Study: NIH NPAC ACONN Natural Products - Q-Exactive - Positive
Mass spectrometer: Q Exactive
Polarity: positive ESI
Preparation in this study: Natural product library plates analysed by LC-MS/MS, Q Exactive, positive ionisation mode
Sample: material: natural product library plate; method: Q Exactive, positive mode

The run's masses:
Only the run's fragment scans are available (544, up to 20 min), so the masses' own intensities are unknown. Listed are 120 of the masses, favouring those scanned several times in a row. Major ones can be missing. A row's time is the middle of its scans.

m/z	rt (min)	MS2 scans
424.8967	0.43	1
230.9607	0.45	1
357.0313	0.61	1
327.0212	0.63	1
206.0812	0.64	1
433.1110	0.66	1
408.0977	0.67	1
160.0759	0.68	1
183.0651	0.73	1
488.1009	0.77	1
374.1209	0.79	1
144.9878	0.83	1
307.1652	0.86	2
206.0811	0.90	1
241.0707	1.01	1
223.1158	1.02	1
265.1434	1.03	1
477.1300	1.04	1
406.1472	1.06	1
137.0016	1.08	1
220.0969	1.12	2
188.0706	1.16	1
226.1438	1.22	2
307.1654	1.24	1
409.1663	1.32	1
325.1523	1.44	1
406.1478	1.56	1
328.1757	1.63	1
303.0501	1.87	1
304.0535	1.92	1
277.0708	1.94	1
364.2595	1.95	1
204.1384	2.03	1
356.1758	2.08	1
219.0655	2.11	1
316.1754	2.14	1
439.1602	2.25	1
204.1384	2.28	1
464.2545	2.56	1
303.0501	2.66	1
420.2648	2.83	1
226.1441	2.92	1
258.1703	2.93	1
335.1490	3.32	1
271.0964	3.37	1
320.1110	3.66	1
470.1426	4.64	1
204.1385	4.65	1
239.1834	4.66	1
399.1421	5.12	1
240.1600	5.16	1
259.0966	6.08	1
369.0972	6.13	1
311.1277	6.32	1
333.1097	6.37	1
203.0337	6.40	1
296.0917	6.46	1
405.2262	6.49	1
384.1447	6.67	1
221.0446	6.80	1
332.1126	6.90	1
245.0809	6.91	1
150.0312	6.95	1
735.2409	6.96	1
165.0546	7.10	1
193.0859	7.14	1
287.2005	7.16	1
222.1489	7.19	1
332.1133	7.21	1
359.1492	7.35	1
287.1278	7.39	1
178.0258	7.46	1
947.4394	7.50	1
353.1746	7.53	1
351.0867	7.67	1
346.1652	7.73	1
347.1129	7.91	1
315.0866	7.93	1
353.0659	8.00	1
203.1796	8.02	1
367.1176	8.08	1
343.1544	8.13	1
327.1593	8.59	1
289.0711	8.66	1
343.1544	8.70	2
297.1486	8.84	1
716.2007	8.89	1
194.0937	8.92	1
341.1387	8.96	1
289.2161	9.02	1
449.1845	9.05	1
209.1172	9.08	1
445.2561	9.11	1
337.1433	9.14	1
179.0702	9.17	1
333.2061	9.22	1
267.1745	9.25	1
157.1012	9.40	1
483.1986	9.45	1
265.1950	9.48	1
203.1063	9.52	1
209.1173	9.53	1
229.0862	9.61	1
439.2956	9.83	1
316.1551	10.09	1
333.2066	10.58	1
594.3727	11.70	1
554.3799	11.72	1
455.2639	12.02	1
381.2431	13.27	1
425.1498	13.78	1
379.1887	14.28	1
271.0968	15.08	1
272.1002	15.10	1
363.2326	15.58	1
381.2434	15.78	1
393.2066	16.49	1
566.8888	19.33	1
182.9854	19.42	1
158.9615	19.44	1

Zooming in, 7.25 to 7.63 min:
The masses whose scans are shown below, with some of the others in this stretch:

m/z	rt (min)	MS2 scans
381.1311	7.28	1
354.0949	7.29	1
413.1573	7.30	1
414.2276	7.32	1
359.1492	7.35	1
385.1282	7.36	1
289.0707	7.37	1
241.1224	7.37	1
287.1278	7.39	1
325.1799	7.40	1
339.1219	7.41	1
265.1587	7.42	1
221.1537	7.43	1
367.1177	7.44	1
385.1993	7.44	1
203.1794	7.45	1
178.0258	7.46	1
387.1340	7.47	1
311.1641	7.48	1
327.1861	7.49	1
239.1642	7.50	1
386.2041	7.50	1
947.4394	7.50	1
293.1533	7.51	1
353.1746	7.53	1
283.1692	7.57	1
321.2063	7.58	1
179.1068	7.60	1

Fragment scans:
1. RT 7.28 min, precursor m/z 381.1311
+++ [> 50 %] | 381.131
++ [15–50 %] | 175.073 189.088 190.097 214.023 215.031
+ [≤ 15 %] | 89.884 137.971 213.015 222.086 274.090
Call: C20H22NaO6+; most likely C20H22O6 as [M+Na]+. No structure assigned.
Candidates for C20H22O6 [M+Na]+, with the chance of each:
COc1c(OCC=C(C)CC2CC(C)C(=O)O2)ccc2ccc(=O)oc12 (0.24)
COc1c(OCC=C(C)CC(=O)C2OC2(C)C)ccc2ccc(=O)oc12 (in silico) (0.04)
C=C(C)C(O)C(=O)CC(C)=CCOc1ccc2ccc(=O)oc2c1OC (in silico) (0.04)
COc1c(OCC=C(C)CCC=C(C)C(=O)O)ccc2ccc(=O)oc12 (in silico) (0.03)
not listed (0.65)
Annotated peaks:
175.073 C9H12NaO2+
189.088 C10H14NaO2+
213.015 C10H6NaO4+
214.023 C10H7NaO4+•
215.031 C10H8NaO4+
381.131 C20H22NaO6+ (precursor)

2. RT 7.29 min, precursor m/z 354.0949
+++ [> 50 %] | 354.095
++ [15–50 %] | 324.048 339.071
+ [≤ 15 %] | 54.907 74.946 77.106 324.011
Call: Ion formula probably C17H17NNaO6+.
Candidates for C17H17NO6 [M+Na]+, with the chance of each:
Atalafoline, COc1ccc2c(=O)c3c(O)c(OC)c(O)cc3n(C)c2c1OC (0.25)
Citibrasine, COc1c(OC)c(OC)c2c(c1O)c(=O)c1cccc(O)c1n2C (0.18)
not listed (0.57)
Annotated peaks:
324.048 C15H11NNaO6+
339.071 C16H14NNaO6+•
354.095 C17H17NNaO6+ (precursor)

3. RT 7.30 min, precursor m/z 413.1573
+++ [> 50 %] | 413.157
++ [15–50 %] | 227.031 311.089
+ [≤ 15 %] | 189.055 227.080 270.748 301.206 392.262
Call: C21H26NaO7+; most likely C21H26O7 as [M+Na]+. No structure assigned.
Candidates for C21H26O7 [M+Na]+, with the chance of each:
C=C(COC(=O)CC(C)C)C(O)C(OC)c1c(OC)ccc2ccc(=O)oc12 (0.14)
not listed (0.86)
Annotated peaks:
189.055 C11H9O3+
227.031 C11H8NaO4+
311.089 C16H16NaO5+
413.157 C21H26NaO7+ (precursor)

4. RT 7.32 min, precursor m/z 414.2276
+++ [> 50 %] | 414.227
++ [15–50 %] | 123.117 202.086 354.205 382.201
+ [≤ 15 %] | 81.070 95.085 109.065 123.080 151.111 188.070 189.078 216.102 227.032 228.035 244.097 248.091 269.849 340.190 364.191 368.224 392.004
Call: The ion is C24H32NO5+.
Candidates, with the chance of each:
CCCCC(C)=CC=C(C)C(=O)c1c(O)cc(C(C)CCC=CNC(=O)OC)oc1=O as [M+H-H2O]+ (0.08)
COC(=O)CN1Cc2c(C(=O)OC)ccc(C3(C)C=CCC(C)(C)C3)c2C(C)C1=O as [M+H]+ (in silico) (0.04)
not listed (0.88)
Annotated peaks:
81.070 C6H9+
95.085 C7H11+
109.065 C7H9O+
123.080 C8H11O+
123.117 C9H15+
151.111 C10H15O+
188.070 C11H10NO2+
189.078 C11H11NO2+•
202.086 C12H12NO2+
216.102 C13H14NO2+
244.097 C14H14NO3+
248.091 C13H14NO4+
340.190 C21H26NO3+
354.205 C22H28NO3+
364.191 C23H26NO3+
382.201 C23H28NO4+
414.227 C24H32NO5+ (precursor)

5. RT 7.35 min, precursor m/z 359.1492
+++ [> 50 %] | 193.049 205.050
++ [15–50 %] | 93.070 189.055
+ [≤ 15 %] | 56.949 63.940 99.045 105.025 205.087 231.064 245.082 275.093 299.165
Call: Appears at about the same time as scan 1, and the two masses fit one molecule, C20H22O6, as [M+Na]+ there and [M+H]+ here. That would make the ion C20H23O6+.
Annotated peaks:
93.070 C7H9+
99.045 C5H7O2+
189.055 C11H9O3+
193.049 C10H9O4+
205.050 C11H9O4+
205.087 C12H13O3+
245.082 C14H13O4+

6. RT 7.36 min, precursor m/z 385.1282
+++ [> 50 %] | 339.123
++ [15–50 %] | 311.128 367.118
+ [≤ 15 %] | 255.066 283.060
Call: C21H21O7+; most likely C21H20O7 as [M+H]+. No structure assigned.
Annotated peaks:
255.066 C15H11O4+
283.060 C16H11O5+
311.128 C19H19O4+
339.123 C20H19O5+
367.118 C21H19O6+

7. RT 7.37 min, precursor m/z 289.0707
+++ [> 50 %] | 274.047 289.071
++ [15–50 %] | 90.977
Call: C15H13O6+; most likely C15H12O6 as [M+H]+. No structure assigned.
Annotated peaks:
274.047 C14H10O6+•
289.071 C15H13O6+ (precursor)

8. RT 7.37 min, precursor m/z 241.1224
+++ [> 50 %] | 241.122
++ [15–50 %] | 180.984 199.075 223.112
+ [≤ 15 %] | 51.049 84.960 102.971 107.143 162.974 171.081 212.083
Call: Ion formula probably C16H17O2+.
Candidates for C16H16O2 [M+H]+, with the chance of each:
Oc1cccc2c1-c1c(O)cccc1CCCC2 (0.16)
O=C1C2=C(C(=O)C3=C1C1CCC3C1)C1CCC2C1 (0.04)
2,3-dimethyl-1,4,4a,9a-tetrahydroanthracene-9,10-dione, CC1=C(C)CC2C(=O)c3ccccc3C(=O)C2C1 (0.04)
2-cyclohexylnaphthalene-1,4-dione, O=C1C=C(C2CCCCC2)C(=O)c2ccccc21 (0.03)
not listed (0.73)
Annotated peaks:
171.081 C12H11O+
199.075 C13H11O2+
212.083 C14H12O2+•
223.112 C16H15O+
241.122 C16H17O2+ (precursor)

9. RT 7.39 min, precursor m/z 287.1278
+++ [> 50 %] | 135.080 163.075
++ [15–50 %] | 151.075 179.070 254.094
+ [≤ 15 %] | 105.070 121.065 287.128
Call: C17H19O4+; most likely C17H18O4 as [M+H]+. No structure assigned.
Candidates for C17H18O4 [M+H]+, with the chance of each:
COc1ccc(C(C)C(=O)c2ccc(OC)cc2O)cc1 (0.49)
not listed (0.51)
Annotated peaks:
105.070 C8H9+
121.065 C8H9O+
135.080 C9H11O+
151.075 C9H11O2+
163.075 C10H11O2+
179.070 C10H11O3+
254.094 C16H14O3+•
287.128 C17H19O4+ (precursor)

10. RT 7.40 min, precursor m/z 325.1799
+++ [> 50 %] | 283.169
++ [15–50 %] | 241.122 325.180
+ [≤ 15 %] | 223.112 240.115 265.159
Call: The ion is C21H25O3+.
Annotated peaks:
223.112 C16H15O+
241.122 C16H17O2+
265.159 C19H21O+
283.169 C19H23O2+
325.180 C21H25O3+ (precursor)

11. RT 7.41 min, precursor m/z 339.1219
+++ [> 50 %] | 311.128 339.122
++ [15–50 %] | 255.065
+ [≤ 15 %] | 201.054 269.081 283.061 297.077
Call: The ion is C20H19O5+. May be an in-source fragment.
Annotated peaks:
255.065 C15H11O4+
269.081 C16H13O4+
283.061 C16H11O5+
311.128 C19H19O4+
339.122 C20H19O5+ (precursor)

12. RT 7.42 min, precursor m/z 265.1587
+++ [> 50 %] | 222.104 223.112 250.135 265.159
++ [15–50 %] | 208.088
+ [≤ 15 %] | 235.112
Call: The ion is C19H21O+.
Annotated peaks:
208.088 C15H12O+•
222.104 C16H14O+•
223.112 C16H15O+
235.112 C17H15O+
250.135 C18H18O+•
265.159 C19H21O+ (precursor)

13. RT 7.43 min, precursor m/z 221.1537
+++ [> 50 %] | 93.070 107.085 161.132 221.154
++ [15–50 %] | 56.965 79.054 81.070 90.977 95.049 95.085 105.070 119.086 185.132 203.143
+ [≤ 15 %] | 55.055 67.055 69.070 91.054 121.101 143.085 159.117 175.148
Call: The ion is C14H21O2+.
Annotated peaks:
55.055 C4H7+
67.055 C5H7+
69.070 C5H9+
79.054 C6H7+
81.070 C6H9+
91.054 C7H7+
93.070 C7H9+
95.049 C6H7O+
95.085 C7H11+
105.070 C8H9+
107.085 C8H11+
119.086 C9H11+
121.101 C9H13+
143.085 C11H11+
159.117 C12H15+
161.132 C12H17+
175.148 C13H19+
185.132 C14H17+
203.143 C14H19O+
221.154 C14H21O2+ (precursor)

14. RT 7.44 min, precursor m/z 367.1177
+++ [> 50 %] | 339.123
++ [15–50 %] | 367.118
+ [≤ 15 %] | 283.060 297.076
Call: The ion is C21H19O6+.
Annotated peaks:
283.060 C16H11O5+
297.076 C17H13O5+
339.123 C20H19O5+
367.118 C21H19O6+ (precursor)

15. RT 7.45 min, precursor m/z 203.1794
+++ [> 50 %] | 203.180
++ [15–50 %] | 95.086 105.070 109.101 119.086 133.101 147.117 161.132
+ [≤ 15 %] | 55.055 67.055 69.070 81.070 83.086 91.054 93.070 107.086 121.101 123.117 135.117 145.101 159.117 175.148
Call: The ion is C15H23+.
Annotated peaks:
55.055 C4H7+
67.055 C5H7+
69.070 C5H9+
81.070 C6H9+
83.086 C6H11+
91.054 C7H7+
93.070 C7H9+
95.086 C7H11+
105.070 C8H9+
107.086 C8H11+
109.101 C8H13+
119.086 C9H11+
121.101 C9H13+
123.117 C9H15+
133.101 C10H13+
135.117 C10H15+
145.101 C11H13+
147.117 C11H15+
159.117 C12H15+
161.132 C12H17+
175.148 C13H19+
203.180 C15H23+ (precursor)

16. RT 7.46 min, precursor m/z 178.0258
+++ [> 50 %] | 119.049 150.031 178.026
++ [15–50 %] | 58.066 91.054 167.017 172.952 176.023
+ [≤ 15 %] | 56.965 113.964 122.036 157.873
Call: Mass differences fit CO to 150.031. Small ions: 58.066 C3H8N+.

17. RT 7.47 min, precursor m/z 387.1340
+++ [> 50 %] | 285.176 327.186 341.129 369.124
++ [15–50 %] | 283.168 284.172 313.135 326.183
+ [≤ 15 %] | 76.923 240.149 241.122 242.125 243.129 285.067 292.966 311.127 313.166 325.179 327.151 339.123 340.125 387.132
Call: Ion formula probably C23H19N2O4+. Some main peaks are unassigned, so the spectrum may be mixed.

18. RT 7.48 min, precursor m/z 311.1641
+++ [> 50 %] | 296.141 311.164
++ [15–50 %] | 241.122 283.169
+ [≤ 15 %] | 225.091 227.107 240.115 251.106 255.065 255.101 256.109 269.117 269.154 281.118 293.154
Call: The ion is C20H23O3+.
Annotated peaks:
225.091 C15H13O2+
227.107 C15H15O2+
241.122 C16H17O2+
251.106 C17H15O2+
255.101 C16H15O3+
269.117 C17H17O3+
269.154 C18H21O2+
281.118 C18H17O3+
283.169 C19H23O2+
293.154 C20H21O2+
296.141 C19H20O3+•
311.164 C20H23O3+ (precursor)

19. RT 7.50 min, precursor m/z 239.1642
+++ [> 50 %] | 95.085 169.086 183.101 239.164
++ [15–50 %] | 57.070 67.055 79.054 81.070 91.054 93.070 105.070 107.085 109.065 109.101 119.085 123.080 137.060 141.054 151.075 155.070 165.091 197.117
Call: The ion is C14H23O3+.
Annotated peaks:
57.070 C4H9+
67.055 C5H7+
79.054 C6H7+
81.070 C6H9+
91.054 C7H7+
93.070 C7H9+
95.085 C7H11+
105.070 C8H9+
107.085 C8H11+
109.065 C7H9O+
109.101 C8H13+
119.085 C9H11+
123.080 C8H11O+
137.060 C8H9O2+
141.054 C7H9O3+
151.075 C9H11O2+
155.070 C8H11O3+
165.091 C10H13O2+
169.086 C9H13O3+
183.101 C10H15O3+
197.117 C11H17O3+
239.164 C14H23O3+ (precursor)

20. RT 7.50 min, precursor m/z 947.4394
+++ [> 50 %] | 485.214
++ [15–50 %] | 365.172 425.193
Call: Ion formula probably C50H68NaO16+.
Annotated peaks:
365.172 C21H26NaO4+
425.193 C23H30NaO6+
485.214 C25H34NaO8+

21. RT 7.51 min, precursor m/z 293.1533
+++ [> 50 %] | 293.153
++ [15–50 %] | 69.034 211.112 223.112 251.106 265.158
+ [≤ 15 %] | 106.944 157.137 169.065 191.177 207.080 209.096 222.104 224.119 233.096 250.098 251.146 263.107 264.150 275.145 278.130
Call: Ion formula probably C20H21O2+.
Annotated peaks:
69.034 C4H5O+
169.065 C12H9O+
207.080 C15H11O+
209.096 C15H13O+
211.112 C15H15O+
222.104 C16H14O+•
223.112 C16H15O+
224.119 C16H16O+•
233.096 C17H13O+
250.098 C17H14O2+•
251.106 C17H15O2+
263.107 C18H15O2+
264.150 C19H20O+•
265.158 C19H21O+
278.130 C19H18O2+•
293.153 C20H21O2+ (precursor)

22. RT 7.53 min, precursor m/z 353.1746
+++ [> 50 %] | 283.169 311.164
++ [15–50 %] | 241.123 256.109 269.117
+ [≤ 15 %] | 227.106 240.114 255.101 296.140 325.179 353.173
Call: Ion formula probably C22H25O4+.
Annotated peaks:
227.106 C15H15O2+
241.123 C16H17O2+
255.101 C16H15O3+
256.109 C16H16O3+•
269.117 C17H17O3+
283.169 C19H23O2+
311.164 C20H23O3+
325.179 C21H25O3+
353.173 C22H25O4+ (precursor)

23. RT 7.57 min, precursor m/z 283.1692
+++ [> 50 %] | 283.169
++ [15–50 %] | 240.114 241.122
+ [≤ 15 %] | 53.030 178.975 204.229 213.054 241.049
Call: Ion formula probably C19H23O2+.
Candidates for C19H22O2 [M+H]+, with the chance of each:
4-(4-methoxy-2-propylphenyl)-2-prop-2-enylphenol, C=CCc1cc(-c2ccc(OC)cc2CCC)ccc1O (0.11)
not listed (0.89)
Annotated peaks:
240.114 C16H16O2+•
241.122 C16H17O2+
283.169 C19H23O2+ (precursor)

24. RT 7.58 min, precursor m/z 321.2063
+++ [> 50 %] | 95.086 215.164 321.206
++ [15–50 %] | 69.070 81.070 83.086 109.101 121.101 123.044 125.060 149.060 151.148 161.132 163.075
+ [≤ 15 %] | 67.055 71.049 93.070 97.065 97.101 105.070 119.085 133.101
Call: C19H29O4+; most likely C19H28O4 as [M+H]+. No structure assigned.
Annotated peaks:
67.055 C5H7+
69.070 C5H9+
71.049 C4H7O+
81.070 C6H9+
83.086 C6H11+
93.070 C7H9+
95.086 C7H11+
97.065 C6H9O+
97.101 C7H13+
105.070 C8H9+
109.101 C8H13+
119.085 C9H11+
121.101 C9H13+
123.044 C7H7O2+
125.060 C7H9O2+
133.101 C10H13+
149.060 C9H9O2+
151.148 C11H19+
161.132 C12H17+
163.075 C10H11O2+
215.164 C12H23O3+
321.206 C19H29O4+ (precursor)

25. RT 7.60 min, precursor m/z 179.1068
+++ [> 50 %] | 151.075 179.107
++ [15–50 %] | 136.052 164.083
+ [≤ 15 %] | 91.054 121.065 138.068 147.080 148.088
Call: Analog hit: 1-(3,4-dimethoxyphenyl)-2-methylpropan-2-ol | COc1ccc(CC(C)(C)O)cc1OC | [M+H-H2O]+ | delta -14.0157 | -CH2. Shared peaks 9, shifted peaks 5. Ion formula C11H15O2+. The formula is firmer than the structure.
Annotated peaks:
91.054 C7H7+
121.065 C8H9O+
136.052 C8H8O2+•
138.068 C8H10O2+•
147.080 C10H11O+
151.075 C9H11O2+
164.083 C10H12O2+•
179.107 C11H15O2+ (precursor)

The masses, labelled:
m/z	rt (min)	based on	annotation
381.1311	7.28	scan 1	probably C20H22O6 [M+Na]+
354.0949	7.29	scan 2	tentatively C17H17NNaO6+
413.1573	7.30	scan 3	probably C21H26O7 [M+Na]+
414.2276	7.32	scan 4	C24H32NO5+
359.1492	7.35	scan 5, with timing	probably [M+H]+ of the molecule that gives 381.1311 (C20H22O6)
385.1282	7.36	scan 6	probably C21H20O7 [M+H]+
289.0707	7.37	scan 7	probably C15H12O6 [M+H]+
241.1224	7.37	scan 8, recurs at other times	tentatively C16H17O2+ (perhaps background, or a peak's tail)
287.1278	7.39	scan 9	probably C17H18O4 [M+H]+
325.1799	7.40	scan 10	C21H25O3+
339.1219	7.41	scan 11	probably C20H19O5+
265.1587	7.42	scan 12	C19H21O+
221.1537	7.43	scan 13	C14H21O2+
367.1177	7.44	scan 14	C21H19O6+
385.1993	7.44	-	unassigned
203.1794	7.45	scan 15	C15H23+
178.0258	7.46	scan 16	unassigned
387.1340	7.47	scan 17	tentatively C23H19N2O4+ (the spectrum may be mixed)
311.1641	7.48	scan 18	C20H23O3+
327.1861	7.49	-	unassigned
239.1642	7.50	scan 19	C14H23O3+
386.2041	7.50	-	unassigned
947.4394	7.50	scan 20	tentatively C50H68NaO16+
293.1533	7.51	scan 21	tentatively C20H21O2+
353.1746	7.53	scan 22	tentatively C22H25O4+
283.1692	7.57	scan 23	tentatively C19H23O2+
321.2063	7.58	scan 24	probably C19H28O4 [M+H]+
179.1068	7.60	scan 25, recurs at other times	C11H15O2+ (perhaps background, or a peak's tail)

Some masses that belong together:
- At 7.28 min, 2 masses probably come from one molecule, C20H22O6: 381.1311 [M+Na]+ and 359.1492 [M+H]+.